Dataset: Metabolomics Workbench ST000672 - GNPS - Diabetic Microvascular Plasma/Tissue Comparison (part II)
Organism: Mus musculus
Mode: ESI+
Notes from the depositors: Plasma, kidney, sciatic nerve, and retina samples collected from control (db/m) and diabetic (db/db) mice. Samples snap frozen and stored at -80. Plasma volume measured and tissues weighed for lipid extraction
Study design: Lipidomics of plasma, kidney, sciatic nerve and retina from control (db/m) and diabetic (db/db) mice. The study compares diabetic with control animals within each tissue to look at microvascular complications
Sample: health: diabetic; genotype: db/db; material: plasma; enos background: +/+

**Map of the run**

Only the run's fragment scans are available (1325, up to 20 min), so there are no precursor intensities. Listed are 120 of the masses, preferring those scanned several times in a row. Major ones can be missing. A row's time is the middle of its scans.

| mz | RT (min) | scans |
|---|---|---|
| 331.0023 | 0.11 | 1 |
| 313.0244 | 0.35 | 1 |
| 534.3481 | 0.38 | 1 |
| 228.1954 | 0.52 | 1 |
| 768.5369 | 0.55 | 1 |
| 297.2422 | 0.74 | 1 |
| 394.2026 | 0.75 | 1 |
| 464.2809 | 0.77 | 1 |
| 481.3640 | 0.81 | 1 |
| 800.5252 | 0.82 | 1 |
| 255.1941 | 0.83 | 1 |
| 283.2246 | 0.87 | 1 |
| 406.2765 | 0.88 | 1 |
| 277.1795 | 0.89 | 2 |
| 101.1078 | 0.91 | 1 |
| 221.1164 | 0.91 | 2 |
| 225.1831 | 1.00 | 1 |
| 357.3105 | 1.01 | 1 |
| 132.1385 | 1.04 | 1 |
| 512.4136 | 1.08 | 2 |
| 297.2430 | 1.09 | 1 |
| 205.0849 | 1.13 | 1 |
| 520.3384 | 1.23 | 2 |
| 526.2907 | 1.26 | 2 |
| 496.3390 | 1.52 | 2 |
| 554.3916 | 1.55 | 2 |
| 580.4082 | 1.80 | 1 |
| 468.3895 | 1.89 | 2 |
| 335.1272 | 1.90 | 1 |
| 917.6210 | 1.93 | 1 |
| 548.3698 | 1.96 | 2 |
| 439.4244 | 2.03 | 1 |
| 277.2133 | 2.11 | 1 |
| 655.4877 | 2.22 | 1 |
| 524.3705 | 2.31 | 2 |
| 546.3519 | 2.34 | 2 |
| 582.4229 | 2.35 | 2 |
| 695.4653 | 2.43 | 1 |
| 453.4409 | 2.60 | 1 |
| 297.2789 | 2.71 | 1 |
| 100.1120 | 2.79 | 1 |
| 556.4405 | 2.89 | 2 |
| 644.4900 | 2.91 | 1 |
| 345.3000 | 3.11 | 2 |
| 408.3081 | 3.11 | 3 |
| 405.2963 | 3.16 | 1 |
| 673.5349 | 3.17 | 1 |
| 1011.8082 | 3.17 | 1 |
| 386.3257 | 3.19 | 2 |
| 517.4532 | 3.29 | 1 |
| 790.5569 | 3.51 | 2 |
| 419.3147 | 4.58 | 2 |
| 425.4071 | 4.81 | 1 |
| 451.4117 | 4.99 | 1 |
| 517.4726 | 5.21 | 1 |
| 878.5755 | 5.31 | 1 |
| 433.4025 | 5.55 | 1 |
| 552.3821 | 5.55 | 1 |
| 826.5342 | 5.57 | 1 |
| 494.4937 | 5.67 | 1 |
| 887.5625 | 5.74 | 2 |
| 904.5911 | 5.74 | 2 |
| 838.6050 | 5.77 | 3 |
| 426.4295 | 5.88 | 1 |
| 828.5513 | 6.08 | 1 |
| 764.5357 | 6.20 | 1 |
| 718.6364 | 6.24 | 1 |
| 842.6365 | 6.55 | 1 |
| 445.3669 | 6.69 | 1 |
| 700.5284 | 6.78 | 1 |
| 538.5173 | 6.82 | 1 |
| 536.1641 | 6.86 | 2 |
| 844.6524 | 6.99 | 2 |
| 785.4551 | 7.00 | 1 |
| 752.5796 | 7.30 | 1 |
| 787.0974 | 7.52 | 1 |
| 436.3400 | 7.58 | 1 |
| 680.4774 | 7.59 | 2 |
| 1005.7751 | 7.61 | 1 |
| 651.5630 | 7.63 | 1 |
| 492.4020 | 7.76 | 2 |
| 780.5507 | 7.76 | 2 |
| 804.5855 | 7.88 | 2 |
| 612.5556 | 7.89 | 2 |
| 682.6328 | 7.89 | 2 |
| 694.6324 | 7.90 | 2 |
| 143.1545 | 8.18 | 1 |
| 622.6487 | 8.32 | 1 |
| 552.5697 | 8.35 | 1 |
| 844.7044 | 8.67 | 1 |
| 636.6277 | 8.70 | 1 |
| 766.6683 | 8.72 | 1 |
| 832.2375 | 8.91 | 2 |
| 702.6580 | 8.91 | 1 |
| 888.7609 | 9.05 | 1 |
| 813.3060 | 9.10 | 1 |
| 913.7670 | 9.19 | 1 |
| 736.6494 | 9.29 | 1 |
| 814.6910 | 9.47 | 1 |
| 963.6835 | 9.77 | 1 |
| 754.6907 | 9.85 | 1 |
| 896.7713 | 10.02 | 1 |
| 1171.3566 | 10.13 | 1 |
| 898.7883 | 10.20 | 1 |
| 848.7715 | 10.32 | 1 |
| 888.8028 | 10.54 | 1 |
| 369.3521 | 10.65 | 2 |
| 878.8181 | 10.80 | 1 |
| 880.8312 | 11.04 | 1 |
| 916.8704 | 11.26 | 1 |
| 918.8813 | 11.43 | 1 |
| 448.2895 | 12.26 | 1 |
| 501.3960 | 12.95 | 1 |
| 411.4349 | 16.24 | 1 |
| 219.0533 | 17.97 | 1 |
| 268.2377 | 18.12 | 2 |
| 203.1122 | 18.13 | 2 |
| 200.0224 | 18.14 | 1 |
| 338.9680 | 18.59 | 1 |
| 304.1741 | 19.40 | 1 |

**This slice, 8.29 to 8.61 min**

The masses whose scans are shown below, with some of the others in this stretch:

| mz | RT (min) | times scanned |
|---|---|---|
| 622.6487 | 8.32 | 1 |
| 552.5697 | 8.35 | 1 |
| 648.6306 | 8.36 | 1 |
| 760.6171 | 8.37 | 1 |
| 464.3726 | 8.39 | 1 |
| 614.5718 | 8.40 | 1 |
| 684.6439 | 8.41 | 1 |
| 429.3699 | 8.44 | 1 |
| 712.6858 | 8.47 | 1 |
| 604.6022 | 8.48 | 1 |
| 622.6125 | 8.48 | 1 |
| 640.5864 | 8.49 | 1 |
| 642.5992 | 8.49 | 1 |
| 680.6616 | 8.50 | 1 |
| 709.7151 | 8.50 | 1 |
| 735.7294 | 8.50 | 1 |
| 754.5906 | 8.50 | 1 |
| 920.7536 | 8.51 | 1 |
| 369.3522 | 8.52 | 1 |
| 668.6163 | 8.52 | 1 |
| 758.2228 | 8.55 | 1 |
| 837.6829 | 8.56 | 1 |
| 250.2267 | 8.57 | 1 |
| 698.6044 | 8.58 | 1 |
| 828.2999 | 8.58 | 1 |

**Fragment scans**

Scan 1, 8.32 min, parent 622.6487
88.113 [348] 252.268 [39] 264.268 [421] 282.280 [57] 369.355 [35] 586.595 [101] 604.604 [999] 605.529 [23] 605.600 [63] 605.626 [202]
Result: Ion formula probably C41H84NO2+. This scan alone may not settle the call.

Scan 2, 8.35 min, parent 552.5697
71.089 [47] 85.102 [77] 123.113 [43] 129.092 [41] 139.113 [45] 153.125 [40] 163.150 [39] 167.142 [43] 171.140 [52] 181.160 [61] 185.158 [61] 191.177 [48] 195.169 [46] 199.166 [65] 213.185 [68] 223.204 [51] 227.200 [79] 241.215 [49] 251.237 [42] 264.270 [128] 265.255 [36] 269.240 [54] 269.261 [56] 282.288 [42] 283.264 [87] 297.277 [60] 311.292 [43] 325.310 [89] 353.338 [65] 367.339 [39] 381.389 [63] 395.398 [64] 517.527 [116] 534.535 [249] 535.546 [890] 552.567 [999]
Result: Ion formula probably C36H74NO2+.
Annotated peaks:
  m/z 85.102 C6H13+
  m/z 129.092 C7H13O2+
  m/z 139.113 C9H15O+
  m/z 163.150 C12H19+
  m/z 167.142 C11H19O+
  m/z 181.160 C12H21O+
  m/z 213.185 C13H25O2+
  m/z 227.200 C14H27O2+
  m/z 241.215 C15H29O2+
  m/z 251.237 C17H31O+
  m/z 264.270 C18H34N+
  m/z 265.255 C18H33O+
  m/z 283.264 C18H35O2+
  m/z 297.277 C19H37O2+
  m/z 325.310 C21H41O2+
  m/z 535.546 C36H71O2+ loss of NH3
  m/z 552.567 C36H74NO2+ precursor

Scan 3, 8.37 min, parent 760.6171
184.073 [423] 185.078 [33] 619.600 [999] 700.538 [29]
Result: Ion formula C43H87NO7P+; adduct and structure open. Class: Glycerophospholipids.
Annotated peaks:
  m/z 184.073 C5H15NO4P+
  m/z 619.600 C41H79O3+ loss of C2H8NO4P

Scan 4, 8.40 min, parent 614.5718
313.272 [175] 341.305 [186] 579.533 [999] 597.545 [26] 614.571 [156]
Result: Ion C37H76NO5+, likely [M+NH4]+ of C37H72O5; structure open.
Annotated peaks:
  m/z 313.272 C19H37O3+
  m/z 341.305 C21H41O3+
  m/z 579.533 C37H71O4+ loss of H2O + NH3
  m/z 614.571 C37H76NO5+ precursor

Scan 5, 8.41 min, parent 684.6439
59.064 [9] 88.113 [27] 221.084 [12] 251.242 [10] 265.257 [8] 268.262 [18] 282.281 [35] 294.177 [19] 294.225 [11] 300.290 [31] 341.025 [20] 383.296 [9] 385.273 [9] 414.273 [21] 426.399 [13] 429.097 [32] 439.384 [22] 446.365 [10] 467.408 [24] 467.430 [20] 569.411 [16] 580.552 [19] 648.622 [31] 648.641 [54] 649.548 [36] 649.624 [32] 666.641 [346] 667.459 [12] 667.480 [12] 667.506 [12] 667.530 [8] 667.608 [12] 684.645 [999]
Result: A weak lead: Cer 42:0;O4, C42H85NO5, [M+H]+. This scan alone may not settle the call.
Annotated peaks:
  m/z 88.113 C5H14N+
  m/z 268.262 C17H34NO+
  m/z 282.281 C18H36NO+
  m/z 300.290 C18H38NO2+
  m/z 666.641 C42H84NO4+ loss of H2O
  m/z 684.645 C42H86NO5+ precursor

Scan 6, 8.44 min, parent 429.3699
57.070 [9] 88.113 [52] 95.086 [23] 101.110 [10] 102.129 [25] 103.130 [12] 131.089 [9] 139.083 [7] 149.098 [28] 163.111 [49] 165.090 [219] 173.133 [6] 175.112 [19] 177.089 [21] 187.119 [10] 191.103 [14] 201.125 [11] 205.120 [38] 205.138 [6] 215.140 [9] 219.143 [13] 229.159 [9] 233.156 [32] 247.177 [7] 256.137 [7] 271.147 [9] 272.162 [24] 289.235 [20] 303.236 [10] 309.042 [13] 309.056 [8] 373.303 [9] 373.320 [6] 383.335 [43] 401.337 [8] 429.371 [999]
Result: Ion formula probably C29H49O2+. This scan alone may not settle the call.
Annotated peaks:
  m/z 95.086 C7H11+
  m/z 149.098 C10H13O+
  m/z 163.111 C11H15O+
  m/z 165.090 C10H13O2+
  m/z 175.112 C12H15O+
  m/z 229.159 C16H21O+
  m/z 233.156 C15H21O2+ loss of C14H28
  m/z 383.335 C27H43O+ loss of C2H6O
  m/z 429.371 C29H49O2+ precursor

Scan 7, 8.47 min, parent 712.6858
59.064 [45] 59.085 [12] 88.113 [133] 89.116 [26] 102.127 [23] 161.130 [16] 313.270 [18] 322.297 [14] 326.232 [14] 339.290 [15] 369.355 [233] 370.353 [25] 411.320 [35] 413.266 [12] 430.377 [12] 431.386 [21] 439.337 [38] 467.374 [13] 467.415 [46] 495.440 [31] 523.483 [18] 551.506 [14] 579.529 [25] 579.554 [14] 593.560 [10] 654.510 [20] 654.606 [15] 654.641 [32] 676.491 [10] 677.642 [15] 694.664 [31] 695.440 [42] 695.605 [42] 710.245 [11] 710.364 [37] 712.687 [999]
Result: By mass alone: 102.127 C6H16N+, 88.113 C5H14N+, 59.085 C4H11+.

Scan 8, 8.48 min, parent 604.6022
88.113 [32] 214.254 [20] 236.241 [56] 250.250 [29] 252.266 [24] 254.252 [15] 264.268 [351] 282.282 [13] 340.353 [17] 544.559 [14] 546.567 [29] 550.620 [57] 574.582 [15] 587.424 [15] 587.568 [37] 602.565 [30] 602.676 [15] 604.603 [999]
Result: Ion formula probably C40H78NO2+. Another ion of the same compound would help confirm this.
Annotated peaks:
  m/z 88.113 C5H14N+
  m/z 214.254 C14H32N+
  m/z 264.268 C18H34N+
  m/z 546.567 C37H72NO+ loss of C3H6O
  m/z 604.603 C40H78NO2+ precursor

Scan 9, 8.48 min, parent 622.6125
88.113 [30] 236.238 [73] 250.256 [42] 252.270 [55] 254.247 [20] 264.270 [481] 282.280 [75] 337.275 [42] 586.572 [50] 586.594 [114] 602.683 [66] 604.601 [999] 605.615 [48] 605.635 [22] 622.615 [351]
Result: Cer 18:1;O2/22:0, C40H79NO3, [M+H]+; ceramide by its class-specific fragments. Double-bond positions are not determined.
Annotated peaks:
  m/z 236.238 C16H30N+
  m/z 252.270 C17H34N+
  m/z 264.270 C18H34N+
  m/z 282.280 C18H36NO+
  m/z 337.275 C21H37O3+
  m/z 586.594 C40H76NO+ loss of 2 H2O
  m/z 604.601 C40H78NO2+ loss of H2O
  m/z 622.615 C40H80NO3+ precursor

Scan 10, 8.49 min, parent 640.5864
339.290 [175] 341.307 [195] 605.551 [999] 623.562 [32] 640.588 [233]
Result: Ion C39H78NO5+, likely [M+NH4]+ of C39H74O5; structure open.
Annotated peaks:
  m/z 339.290 C21H39O3+
  m/z 341.307 C21H41O3+
  m/z 605.551 C39H73O4+ loss of H2O + NH3
  m/z 640.588 C39H78NO5+ precursor

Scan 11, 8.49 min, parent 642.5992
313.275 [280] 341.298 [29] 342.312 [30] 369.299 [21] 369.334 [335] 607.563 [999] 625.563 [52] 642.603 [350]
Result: Fragments are those of a diacylglycerol. Mass fits DG 16:0_20:0, C39H76O5, as [M+NH4]+.
Annotated peaks:
  m/z 313.275 C19H37O3+
  m/z 607.563 C39H75O4+ loss of H2O + NH3
  m/z 642.603 C39H80NO5+ precursor

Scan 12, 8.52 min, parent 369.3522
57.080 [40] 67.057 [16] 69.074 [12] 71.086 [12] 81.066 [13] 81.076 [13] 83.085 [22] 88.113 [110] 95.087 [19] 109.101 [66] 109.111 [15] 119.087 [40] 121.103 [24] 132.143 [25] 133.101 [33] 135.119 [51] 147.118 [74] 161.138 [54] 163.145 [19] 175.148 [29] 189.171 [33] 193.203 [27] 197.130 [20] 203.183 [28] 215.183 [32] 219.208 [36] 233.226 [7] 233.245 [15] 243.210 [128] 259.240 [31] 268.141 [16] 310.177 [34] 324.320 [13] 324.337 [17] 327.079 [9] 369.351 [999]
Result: Ion formula C27H45+; adduct and structure open.

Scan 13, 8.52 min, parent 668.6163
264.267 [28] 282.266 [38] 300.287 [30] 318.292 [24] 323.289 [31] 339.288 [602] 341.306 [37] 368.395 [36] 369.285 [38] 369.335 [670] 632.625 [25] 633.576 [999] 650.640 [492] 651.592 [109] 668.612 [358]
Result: Ion formula C41H82NO5+; adduct and structure open.

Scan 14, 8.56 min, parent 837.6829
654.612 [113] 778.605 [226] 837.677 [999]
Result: Probably SM 42:1;O2, C47H95N2O6P, as [M+Na]+.
Annotated peaks:
  m/z 778.605 C44H86NNaO6P+ loss of C3H9N
  m/z 837.677 C47H95N2NaO6P+ precursor

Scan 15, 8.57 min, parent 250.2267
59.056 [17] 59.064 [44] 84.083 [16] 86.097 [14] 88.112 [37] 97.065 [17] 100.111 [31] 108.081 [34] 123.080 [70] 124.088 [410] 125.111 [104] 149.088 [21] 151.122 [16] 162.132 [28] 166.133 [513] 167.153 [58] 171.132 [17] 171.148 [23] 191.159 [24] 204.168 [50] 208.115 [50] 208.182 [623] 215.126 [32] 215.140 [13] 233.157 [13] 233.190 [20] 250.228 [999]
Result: Ion C15H28N3+, likely [M+H]+ of C15H27N3; structure open.
Annotated peaks:
  m/z 88.112 C5H14N+ loss of C10H14N2
  m/z 100.111 C6H14N+ loss of C9H14N2
  m/z 108.081 C7H10N+ loss of C8H18N2
  m/z 124.088 C6H10N3+ loss of C9H18
  m/z 166.133 C9H16N3+ loss of C6H12
  m/z 208.182 C12H22N3+ loss of C3H6
  m/z 250.228 C15H28N3+ precursor

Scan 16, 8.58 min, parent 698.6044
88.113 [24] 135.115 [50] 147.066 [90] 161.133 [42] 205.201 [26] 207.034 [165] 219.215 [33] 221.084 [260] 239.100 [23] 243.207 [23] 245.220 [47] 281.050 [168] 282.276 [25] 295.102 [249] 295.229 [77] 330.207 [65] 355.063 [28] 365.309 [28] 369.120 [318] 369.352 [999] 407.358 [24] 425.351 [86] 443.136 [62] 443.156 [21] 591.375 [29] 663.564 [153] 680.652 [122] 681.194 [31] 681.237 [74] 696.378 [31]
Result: Ion formula probably C45H80NO4+. This scan alone may not settle the call.

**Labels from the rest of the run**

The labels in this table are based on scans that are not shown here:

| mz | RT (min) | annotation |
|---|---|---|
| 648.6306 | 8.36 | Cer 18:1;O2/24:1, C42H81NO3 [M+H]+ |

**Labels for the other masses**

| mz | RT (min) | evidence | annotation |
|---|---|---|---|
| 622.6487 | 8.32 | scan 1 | tentatively C41H84NO2+ |
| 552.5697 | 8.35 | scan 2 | tentatively C36H74NO2+ |
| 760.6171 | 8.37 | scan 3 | C43H87NO7P+ |
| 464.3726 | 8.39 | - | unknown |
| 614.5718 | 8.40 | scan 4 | probably C37H72O5 [M+NH4]+ |
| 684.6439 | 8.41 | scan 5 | tentatively Cer 42:0;O4, C42H85NO5 [M+H]+ |
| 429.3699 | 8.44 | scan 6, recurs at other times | tentatively C29H49O2+ (perhaps background, or a peak's tail) |
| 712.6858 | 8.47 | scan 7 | unknown |
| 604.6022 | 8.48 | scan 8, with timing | probably [M+H-H2O]+ of the molecule that gives 622.6125 (Cer 18:1;O2/22:0) |
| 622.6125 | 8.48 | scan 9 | Cer 18:1;O2/22:0, C40H79NO3 [M+H]+ |
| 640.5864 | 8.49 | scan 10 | probably C39H74O5 [M+NH4]+ |
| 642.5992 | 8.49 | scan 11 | DG 16:0_20:0, C39H76O5 [M+NH4]+ |
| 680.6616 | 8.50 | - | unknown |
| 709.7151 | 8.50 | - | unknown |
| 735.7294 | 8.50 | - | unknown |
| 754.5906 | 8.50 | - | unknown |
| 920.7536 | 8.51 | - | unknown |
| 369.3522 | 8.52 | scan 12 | probably C27H45+ |
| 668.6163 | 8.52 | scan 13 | probably C41H82NO5+ |
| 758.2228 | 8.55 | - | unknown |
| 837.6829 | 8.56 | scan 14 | likely SM 42:1;O2, C47H95N2O6P [M+Na]+ |
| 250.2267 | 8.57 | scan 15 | probably C15H27N3 [M+H]+ |
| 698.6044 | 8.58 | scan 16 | tentatively C45H80NO4+ |
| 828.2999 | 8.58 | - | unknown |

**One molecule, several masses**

- At 8.48 min, 2 masses probably come from one molecule, Cer 18:1;O2/22:0 (C40H79NO3): 622.6125 [M+H]+ and 604.6022 [M+H-H2O]+.